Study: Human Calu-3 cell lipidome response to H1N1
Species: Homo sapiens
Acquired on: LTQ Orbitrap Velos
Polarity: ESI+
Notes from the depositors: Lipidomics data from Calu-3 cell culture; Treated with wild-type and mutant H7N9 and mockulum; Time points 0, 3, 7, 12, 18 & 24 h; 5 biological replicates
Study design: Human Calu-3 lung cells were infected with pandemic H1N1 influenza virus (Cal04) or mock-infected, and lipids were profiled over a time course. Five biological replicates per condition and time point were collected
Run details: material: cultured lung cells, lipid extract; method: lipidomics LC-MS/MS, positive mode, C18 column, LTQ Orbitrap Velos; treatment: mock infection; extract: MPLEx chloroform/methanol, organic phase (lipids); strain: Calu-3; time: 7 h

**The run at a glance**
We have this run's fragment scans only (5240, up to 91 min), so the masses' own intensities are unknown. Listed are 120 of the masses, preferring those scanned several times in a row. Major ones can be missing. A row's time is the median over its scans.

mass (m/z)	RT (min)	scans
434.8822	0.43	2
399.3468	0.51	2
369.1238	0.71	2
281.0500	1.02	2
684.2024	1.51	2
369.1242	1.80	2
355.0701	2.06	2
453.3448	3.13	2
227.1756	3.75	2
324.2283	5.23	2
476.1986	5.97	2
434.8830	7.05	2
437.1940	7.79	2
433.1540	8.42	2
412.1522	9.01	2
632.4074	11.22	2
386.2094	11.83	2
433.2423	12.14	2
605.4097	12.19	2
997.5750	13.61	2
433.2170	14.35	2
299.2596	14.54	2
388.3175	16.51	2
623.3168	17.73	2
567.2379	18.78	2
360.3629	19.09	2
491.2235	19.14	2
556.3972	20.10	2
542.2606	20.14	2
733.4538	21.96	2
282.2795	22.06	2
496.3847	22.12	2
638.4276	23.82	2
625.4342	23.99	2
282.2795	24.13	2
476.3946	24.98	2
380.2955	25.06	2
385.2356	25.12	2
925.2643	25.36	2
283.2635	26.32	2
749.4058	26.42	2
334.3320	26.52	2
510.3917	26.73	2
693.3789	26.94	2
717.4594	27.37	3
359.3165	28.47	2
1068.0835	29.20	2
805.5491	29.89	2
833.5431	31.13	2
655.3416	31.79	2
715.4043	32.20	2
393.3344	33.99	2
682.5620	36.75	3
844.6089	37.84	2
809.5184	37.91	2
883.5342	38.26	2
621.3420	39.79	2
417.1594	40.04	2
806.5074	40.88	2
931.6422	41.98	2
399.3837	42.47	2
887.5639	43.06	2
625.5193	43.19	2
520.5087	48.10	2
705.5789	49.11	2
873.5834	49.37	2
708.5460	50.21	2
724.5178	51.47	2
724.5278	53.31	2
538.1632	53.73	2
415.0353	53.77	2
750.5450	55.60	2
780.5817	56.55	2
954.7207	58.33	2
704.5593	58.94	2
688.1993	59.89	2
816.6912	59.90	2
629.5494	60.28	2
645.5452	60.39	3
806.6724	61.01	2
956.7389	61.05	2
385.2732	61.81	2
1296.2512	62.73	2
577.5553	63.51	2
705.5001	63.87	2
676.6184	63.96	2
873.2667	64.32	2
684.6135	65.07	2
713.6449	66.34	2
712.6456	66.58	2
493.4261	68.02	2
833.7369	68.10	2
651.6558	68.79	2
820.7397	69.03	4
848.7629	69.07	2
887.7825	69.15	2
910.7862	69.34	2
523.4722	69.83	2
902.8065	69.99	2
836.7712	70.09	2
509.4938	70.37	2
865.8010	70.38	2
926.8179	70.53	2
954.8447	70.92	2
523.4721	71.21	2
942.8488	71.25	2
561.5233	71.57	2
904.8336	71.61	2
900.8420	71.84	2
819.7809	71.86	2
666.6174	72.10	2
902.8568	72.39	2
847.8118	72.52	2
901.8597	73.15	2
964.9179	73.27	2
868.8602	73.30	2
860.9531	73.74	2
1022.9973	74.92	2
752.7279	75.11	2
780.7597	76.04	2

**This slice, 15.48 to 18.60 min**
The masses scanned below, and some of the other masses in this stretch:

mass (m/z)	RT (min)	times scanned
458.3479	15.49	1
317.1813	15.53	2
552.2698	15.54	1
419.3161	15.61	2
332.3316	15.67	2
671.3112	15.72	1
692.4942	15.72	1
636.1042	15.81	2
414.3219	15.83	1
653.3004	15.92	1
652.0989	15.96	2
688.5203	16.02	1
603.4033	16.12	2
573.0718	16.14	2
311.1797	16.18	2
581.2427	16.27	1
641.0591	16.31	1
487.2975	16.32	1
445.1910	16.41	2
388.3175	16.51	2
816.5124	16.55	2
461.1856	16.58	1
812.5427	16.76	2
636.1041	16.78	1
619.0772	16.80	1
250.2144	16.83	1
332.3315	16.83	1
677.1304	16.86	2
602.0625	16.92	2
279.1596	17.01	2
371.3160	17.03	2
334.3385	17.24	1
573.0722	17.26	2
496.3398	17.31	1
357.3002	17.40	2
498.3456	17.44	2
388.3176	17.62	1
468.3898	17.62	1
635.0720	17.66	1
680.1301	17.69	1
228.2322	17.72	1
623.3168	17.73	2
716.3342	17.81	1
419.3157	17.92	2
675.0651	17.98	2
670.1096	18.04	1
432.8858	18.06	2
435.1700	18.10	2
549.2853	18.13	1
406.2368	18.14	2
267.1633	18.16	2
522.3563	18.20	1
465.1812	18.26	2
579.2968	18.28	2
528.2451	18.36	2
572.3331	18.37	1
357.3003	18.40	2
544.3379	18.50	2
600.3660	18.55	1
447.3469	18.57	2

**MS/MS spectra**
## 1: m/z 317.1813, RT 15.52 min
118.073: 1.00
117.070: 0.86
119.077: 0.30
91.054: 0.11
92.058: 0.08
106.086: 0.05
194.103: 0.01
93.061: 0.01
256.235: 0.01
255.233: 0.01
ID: Small ions: 117.070 C9H9+, 91.054 C7H7+.

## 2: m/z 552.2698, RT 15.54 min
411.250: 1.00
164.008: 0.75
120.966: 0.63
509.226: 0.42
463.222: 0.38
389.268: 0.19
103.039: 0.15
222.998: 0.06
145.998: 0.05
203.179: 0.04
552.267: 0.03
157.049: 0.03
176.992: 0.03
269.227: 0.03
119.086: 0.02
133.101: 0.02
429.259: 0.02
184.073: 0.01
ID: Ion C26H44NNaO8P+, likely [M+Na]+ of C26H44NO8P; structure open. Confidence 0.98.
Peak assignments:
- m/z 103.039 C4H7O3+
- m/z 145.998 C2H6NNaO3P+
- m/z 164.008 C2H8NNaO4P+
- m/z 203.179 C15H23+
- m/z 222.998 C4H9NaO7P+
- m/z 389.268 C24H37O4+
- m/z 411.250 C24H36NaO4+
- m/z 463.222 C23H37NaO6P+ loss of C3H7NO2
- m/z 509.226 C24H39NaO8P+ loss of C2H5N
- m/z 552.267 C26H44NNaO8P+ (precursor)
Structure candidates for C26H44NO8P [M+Na]+, most likely first:
- 0.14 CCCCCC=CCC=CCC=CCC=CCCCC(=O)OC(COC=O)COP(=O)(O)OCCN (in silico)
- 0.06 CCCCCC=CCC=CCC=CCC=CCCCC(=O)OCC(COP(=O)(O)OCCN)OC=O (in silico)
- 0.80 none of these

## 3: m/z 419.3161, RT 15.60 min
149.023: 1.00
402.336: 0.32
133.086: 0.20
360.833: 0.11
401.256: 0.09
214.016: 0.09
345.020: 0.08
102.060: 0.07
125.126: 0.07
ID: Tentative composition C26H43O4+. Confidence 0.81.
Peak assignments:
- m/z 149.023 C8H5O3+
Structure candidates for C26H42O4 [M+H]+, most likely first:
- 0.09 Octyl decyl phthalate, CCCCCCCCCCOC(=O)c1ccccc1C(=O)OCCCCCCCC
- 0.04 Diisononyl phthalate, CC(C)CCCCCCOC(=O)c1ccccc1C(=O)OCCCCCCC(C)C
- 0.87 none of these

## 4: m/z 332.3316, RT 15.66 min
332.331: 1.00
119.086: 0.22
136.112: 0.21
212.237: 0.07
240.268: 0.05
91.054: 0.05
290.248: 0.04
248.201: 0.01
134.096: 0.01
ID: Composition C23H42N+; not identified further. Confidence 1.00. Class: Benzene and substituted derivatives.
Peak assignments:
- m/z 91.054 C7H7+
- m/z 119.086 C9H11+
- m/z 136.112 C9H14N+
- m/z 212.237 C14H30N+
- m/z 240.268 C16H34N+ loss of C7H8
- m/z 332.331 C23H42N+ (precursor)

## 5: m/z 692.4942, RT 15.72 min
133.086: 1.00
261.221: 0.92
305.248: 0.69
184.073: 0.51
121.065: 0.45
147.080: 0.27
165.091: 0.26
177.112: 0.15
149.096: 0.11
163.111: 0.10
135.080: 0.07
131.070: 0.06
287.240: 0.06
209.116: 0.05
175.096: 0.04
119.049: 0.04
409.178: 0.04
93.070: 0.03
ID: Candidate ion formulas, none certain: C36H70NO11+ 0.54. The first would be C36H66O11 as [M+NH4]+. Assuming C36H70NO11+: fragment formulas: 305.248 C20H33O2+, 261.221 C18H29O+, 177.112 C8H17O4+, 175.096 C8H15O4+, 165.091 C10H13O2+, 163.111 C11H15O+, 149.096 C10H13O+, 147.080 C10H11O+, 135.080 C9H11O+, 133.086 C6H13O3+, 131.070 C6H11O3+, 121.065 C8H9O+, 119.049 C8H7O+.

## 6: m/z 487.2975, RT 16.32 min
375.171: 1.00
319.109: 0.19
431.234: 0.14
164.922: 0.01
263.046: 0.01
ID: Ion C29H44O4P+, likely [M+H]+ of C29H43O4P; structure open. Confidence 0.93. Class: Organic phosphoric acids and derivatives.
Peak assignments:
- m/z 319.109 C17H20O4P+
- m/z 375.171 C21H28O4P+
- m/z 431.234 C25H36O4P+ loss of C4H8
Structure candidates for C29H43O4P [M+H]+, most likely first:
- 0.48 CC(C)(C)c1cc2c(c(C(C)(C)C)c1)OP(=O)(O)Oc1c(cc(C(C)(C)C)cc1C(C)(C)C)C2
- 0.04 CC(C)(C)c1ccc2c(C(C)(C)C)c1Cc1c(C(C)(C)C)ccc(c1C(C)(C)C)OP(=O)(O)O2
- 0.04 COP1(=O)Oc2c(cc(C(C)(C)C)cc2C(C)(C)C)-c2cc(C(C)(C)C)cc(C(C)(C)C)c2O1
- 0.04 CC(C)(C)c1cc2c(c(C(C)(C)C)c1)Cc1c(cc(C(C)(C)C)cc1C(C)(C)C)OP(=O)(O)O2
- 0.40 none of these

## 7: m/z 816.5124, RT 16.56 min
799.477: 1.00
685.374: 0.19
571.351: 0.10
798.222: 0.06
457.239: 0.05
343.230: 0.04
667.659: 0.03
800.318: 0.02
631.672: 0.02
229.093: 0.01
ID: Tentative composition C42H74NO14+. This scan alone may not settle the call.

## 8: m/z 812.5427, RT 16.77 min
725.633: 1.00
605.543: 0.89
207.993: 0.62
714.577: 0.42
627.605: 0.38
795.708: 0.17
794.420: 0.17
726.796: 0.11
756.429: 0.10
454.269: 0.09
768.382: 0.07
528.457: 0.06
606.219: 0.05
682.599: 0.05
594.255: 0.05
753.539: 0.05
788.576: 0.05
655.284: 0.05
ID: Tentative composition C42H80NNaO10P+.

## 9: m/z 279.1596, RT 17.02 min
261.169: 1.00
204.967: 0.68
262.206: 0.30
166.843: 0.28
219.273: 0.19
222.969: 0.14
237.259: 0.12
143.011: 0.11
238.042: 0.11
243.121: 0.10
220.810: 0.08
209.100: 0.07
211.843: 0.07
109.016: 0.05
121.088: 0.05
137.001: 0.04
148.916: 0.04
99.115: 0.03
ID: Composition C16H23O4+; not identified further. This scan alone may not settle the call. Some main peaks are unassigned, so the spectrum may be mixed.

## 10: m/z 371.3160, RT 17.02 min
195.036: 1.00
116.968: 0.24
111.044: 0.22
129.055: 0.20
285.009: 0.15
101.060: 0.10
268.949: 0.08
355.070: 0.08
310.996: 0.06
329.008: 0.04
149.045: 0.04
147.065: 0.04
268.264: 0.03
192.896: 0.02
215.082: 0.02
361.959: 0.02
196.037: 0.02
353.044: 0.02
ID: Composition C22H43O4+; not identified further. Some main peaks are unassigned, so the spectrum may be mixed.

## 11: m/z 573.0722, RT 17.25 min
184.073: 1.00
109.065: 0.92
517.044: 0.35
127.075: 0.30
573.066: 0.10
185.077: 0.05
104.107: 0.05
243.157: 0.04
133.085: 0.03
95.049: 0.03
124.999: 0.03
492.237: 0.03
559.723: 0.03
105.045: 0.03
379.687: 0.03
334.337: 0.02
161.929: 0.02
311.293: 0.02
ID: Small ions: 127.075 C7H11O2+, 109.065 C7H9O+.

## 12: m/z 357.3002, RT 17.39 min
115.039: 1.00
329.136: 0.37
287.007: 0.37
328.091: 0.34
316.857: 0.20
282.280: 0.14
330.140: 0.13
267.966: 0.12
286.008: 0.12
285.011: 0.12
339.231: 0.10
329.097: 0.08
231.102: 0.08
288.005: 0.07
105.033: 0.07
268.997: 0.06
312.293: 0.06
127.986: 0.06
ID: Ion C21H41O4+, likely [M+H]+ of C21H40O4; structure open.

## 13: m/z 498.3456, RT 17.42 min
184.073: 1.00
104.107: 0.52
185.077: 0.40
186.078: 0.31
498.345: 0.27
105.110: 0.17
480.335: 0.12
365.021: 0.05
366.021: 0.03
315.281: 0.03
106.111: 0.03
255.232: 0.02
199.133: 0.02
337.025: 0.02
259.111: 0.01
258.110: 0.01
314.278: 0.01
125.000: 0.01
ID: Mass differences fit H2O to 480.335. Small ions: 104.107 C5H14NO+. Possible markers: 104.107 (choline).

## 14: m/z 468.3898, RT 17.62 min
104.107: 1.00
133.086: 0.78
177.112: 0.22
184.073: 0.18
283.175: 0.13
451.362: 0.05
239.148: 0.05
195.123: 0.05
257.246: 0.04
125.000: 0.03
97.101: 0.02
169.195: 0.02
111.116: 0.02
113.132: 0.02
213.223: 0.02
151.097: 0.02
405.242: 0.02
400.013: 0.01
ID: Composition C24H54NO7+; not identified further. Confidence 1.00.
Peak assignments:
- m/z 195.123 C8H19O5+
- m/z 239.148 C10H23O6+
- m/z 283.175 C12H27O7+
- m/z 451.362 C24H51O7+ loss of NH3

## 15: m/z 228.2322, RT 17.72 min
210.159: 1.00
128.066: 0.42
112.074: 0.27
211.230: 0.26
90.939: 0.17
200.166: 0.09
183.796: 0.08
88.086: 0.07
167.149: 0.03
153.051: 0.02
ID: Tentative composition C14H30NO+.

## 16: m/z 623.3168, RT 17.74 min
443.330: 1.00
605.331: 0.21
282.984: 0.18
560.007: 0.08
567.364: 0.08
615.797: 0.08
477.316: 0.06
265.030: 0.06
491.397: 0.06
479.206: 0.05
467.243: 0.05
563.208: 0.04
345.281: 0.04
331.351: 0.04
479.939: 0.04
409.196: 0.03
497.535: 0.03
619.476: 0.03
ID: Tentatively the lipid LPI 18:0 (C27H53O12P, [M+Na]+). This scan alone may not settle the call. Confidence 0.69.
Peak assignments:
- m/z 443.330 C25H48O4P+

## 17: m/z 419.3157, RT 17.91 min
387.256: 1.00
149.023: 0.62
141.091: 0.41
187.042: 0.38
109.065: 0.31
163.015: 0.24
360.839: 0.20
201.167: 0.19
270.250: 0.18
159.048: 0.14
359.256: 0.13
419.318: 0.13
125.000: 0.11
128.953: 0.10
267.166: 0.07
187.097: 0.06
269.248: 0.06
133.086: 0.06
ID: Tentative composition C26H43O4+. This scan alone may not settle the call. Some main peaks are unassigned, so the spectrum may be mixed.

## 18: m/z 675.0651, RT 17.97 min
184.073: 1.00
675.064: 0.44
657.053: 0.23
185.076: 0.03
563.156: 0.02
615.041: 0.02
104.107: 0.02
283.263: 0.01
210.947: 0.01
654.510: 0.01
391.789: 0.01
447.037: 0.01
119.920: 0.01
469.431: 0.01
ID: Formula only (level 4): C23H26BrF3N2O13, [M+H]+.
Peak assignments:
- m/z 657.053 C23H25BrF3N2O12+ loss of H2O
- m/z 675.064 C23H27BrF3N2O13+ (precursor)

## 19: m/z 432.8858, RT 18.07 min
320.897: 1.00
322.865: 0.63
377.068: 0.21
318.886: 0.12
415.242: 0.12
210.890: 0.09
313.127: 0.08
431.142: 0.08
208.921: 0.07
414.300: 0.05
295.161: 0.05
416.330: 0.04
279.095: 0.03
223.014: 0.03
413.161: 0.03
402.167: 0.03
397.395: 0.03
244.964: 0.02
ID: Likely inorganic or metal-containing ion. This scan alone may not settle the call. Confidence 0.78.

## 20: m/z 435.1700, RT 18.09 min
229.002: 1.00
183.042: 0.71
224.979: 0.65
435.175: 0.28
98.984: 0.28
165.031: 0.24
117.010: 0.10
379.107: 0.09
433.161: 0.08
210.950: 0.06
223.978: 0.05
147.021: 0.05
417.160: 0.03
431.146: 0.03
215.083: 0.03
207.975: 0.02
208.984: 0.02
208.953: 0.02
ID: Ion C19H33O7P2+, likely [M+H]+ of C19H32O7P2; structure open. This scan alone may not settle the call. Confidence 0.76.
Peak assignments:
- m/z 98.984 H4O4P+
- m/z 147.021 C5H8O3P+
- m/z 165.031 C5H10O4P+
- m/z 229.002 C5H11O6P2+
- m/z 379.107 C15H25O7P2+ loss of C4H8
Structure candidates for C19H32O7P2 [M+H]+, most likely first:
- 0.13 CC(C)(C)c1ccc(OP2OCC(CO)(COP(O)O)CO2)c(C(C)(C)C)c1 (in silico)
- 0.87 none of these

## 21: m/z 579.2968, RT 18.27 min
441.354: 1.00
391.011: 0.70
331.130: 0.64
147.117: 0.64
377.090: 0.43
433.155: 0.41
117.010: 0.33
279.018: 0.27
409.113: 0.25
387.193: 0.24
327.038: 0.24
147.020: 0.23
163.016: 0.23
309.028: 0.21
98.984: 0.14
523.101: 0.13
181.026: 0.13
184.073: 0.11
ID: Small ions: 147.117 C11H15+.

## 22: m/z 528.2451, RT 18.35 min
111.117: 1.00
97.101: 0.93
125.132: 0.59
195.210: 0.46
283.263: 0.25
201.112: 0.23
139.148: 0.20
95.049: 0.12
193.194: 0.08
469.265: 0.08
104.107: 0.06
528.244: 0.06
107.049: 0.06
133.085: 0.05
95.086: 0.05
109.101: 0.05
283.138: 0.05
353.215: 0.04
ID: Candidate ion formulas, none certain: C25H38NO11+ 0.76. Assuming C25H38NO11+: fragments: 283.138 C11H23O8+, 201.112 C10H17O4+, 195.210 C14H27+, 193.194 C14H25+, 139.148 C10H19+, 133.085 C6H13O3+, 125.132 C9H17+, 111.117 C8H15+, 109.101 C8H13+, 107.049 C7H7O+, 97.101 C7H13+, 95.086 C7H11+, 95.049 C6H7O+.

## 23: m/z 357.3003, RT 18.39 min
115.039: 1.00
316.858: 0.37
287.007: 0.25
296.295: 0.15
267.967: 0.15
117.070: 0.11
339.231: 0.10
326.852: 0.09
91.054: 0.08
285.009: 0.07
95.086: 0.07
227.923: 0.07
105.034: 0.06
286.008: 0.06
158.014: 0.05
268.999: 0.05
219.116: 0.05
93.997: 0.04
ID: Ion C21H41O4+, likely [M+H]+ of C21H40O4; structure open. Confidence 0.77.
Peak assignments:
- m/z 91.054 C7H7+
- m/z 95.086 C7H11+
- m/z 105.034 C7H5O+
- m/z 115.039 C5H7O3+
- m/z 117.070 C9H9+
Structure candidates for C21H40O4 [M+H]+, most likely first:
- 0.06 5-hexadecoxy-5-oxopentanoic acid, CCCCCCCCCCCCCCCCOC(=O)CCCC(=O)O
- 0.04 bis(2-ethylhexyl) pentanedioate, CCCCC(CC)COC(=O)CCCC(=O)OCC(CC)CCCC
- 0.90 none of these

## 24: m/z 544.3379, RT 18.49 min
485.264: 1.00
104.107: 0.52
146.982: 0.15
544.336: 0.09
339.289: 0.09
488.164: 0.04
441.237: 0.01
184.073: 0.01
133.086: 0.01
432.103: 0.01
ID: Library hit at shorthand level: LPC 18:1 | C26H52NO7P | [M+Na]+.
Peak assignments:
- m/z 104.107 C5H14NO+
- m/z 146.982 C2H5NaO4P+
- m/z 339.289 C21H39O3+
- m/z 441.237 C21H39NaO6P+
- m/z 485.264 C23H43NaO7P+ loss of C3H9N
- m/z 544.336 C26H52NNaO7P+ (precursor)

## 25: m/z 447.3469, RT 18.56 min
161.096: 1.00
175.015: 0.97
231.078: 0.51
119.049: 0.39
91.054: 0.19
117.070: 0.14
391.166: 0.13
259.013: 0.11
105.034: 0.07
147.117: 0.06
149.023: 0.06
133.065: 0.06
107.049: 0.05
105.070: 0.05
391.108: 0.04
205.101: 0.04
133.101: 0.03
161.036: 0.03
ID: Small ions: 147.117 C11H15+, 117.070 C9H9+, 91.054 C7H7+. Possible markers: 91.054 (benzyl or tropylium).

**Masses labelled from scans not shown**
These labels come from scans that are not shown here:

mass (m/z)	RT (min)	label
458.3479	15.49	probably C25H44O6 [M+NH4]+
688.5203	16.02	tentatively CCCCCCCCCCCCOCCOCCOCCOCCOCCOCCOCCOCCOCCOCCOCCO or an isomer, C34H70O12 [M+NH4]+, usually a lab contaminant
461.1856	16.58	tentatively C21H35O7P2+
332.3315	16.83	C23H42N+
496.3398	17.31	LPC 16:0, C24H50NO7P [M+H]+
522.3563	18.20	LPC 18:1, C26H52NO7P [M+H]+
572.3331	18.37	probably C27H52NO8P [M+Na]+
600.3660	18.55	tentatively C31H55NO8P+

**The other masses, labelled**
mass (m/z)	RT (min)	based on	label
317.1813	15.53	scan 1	unassigned
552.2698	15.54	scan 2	probably C26H44NO8P [M+Na]+
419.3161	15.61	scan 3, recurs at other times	tentatively C26H43O4+ (perhaps background, or a peak's tail)
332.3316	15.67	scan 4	C23H42N+
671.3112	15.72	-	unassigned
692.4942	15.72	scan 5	unassigned
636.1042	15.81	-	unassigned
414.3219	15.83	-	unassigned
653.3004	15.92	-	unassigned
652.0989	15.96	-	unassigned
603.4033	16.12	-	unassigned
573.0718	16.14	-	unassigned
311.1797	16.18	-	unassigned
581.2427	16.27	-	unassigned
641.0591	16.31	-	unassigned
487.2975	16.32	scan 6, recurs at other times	probably C29H43O4P [M+H]+ (perhaps background, or a peak's tail)
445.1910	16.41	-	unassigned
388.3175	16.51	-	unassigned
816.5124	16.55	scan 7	tentatively C42H74NO14+
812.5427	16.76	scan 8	tentatively C42H80NNaO10P+
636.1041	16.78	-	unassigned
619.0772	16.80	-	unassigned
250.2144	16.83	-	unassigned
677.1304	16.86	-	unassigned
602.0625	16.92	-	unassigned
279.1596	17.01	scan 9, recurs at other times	probably C16H23O4+ (the spectrum may be mixed) (perhaps background, or a peak's tail)
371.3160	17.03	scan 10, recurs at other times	probably C22H43O4+ (the spectrum may be mixed) (perhaps background, or a peak's tail)
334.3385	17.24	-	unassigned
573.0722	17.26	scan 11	unassigned
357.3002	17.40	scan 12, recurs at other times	probably C21H40O4 [M+H]+ (perhaps background, or a peak's tail)
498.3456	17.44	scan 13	unassigned
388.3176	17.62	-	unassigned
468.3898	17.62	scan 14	C24H54NO7+
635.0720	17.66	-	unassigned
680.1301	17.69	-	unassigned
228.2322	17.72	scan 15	tentatively C14H30NO+
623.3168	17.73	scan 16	tentatively LPI 18:0, C27H53O12P [M+Na]+
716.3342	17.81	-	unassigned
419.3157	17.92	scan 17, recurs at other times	tentatively C26H43O4+ (the spectrum may be mixed) (perhaps background, or a peak's tail)
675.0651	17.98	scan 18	probably C23H26BrF3N2O13 [M+H]+
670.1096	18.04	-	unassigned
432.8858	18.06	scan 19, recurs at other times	probably an inorganic or metal-containing ion (perhaps background, or a peak's tail)
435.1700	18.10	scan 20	probably C19H32O7P2 [M+H]+
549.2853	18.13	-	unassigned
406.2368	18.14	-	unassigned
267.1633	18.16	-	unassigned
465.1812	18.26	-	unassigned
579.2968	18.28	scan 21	unassigned
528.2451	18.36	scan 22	unassigned
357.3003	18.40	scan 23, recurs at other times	probably C21H40O4 [M+H]+ (perhaps background, or a peak's tail)
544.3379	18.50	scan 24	putatively LPC 18:1, C26H52NO7P [M+Na]+
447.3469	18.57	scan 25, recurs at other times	unassigned (perhaps background, or a peak's tail)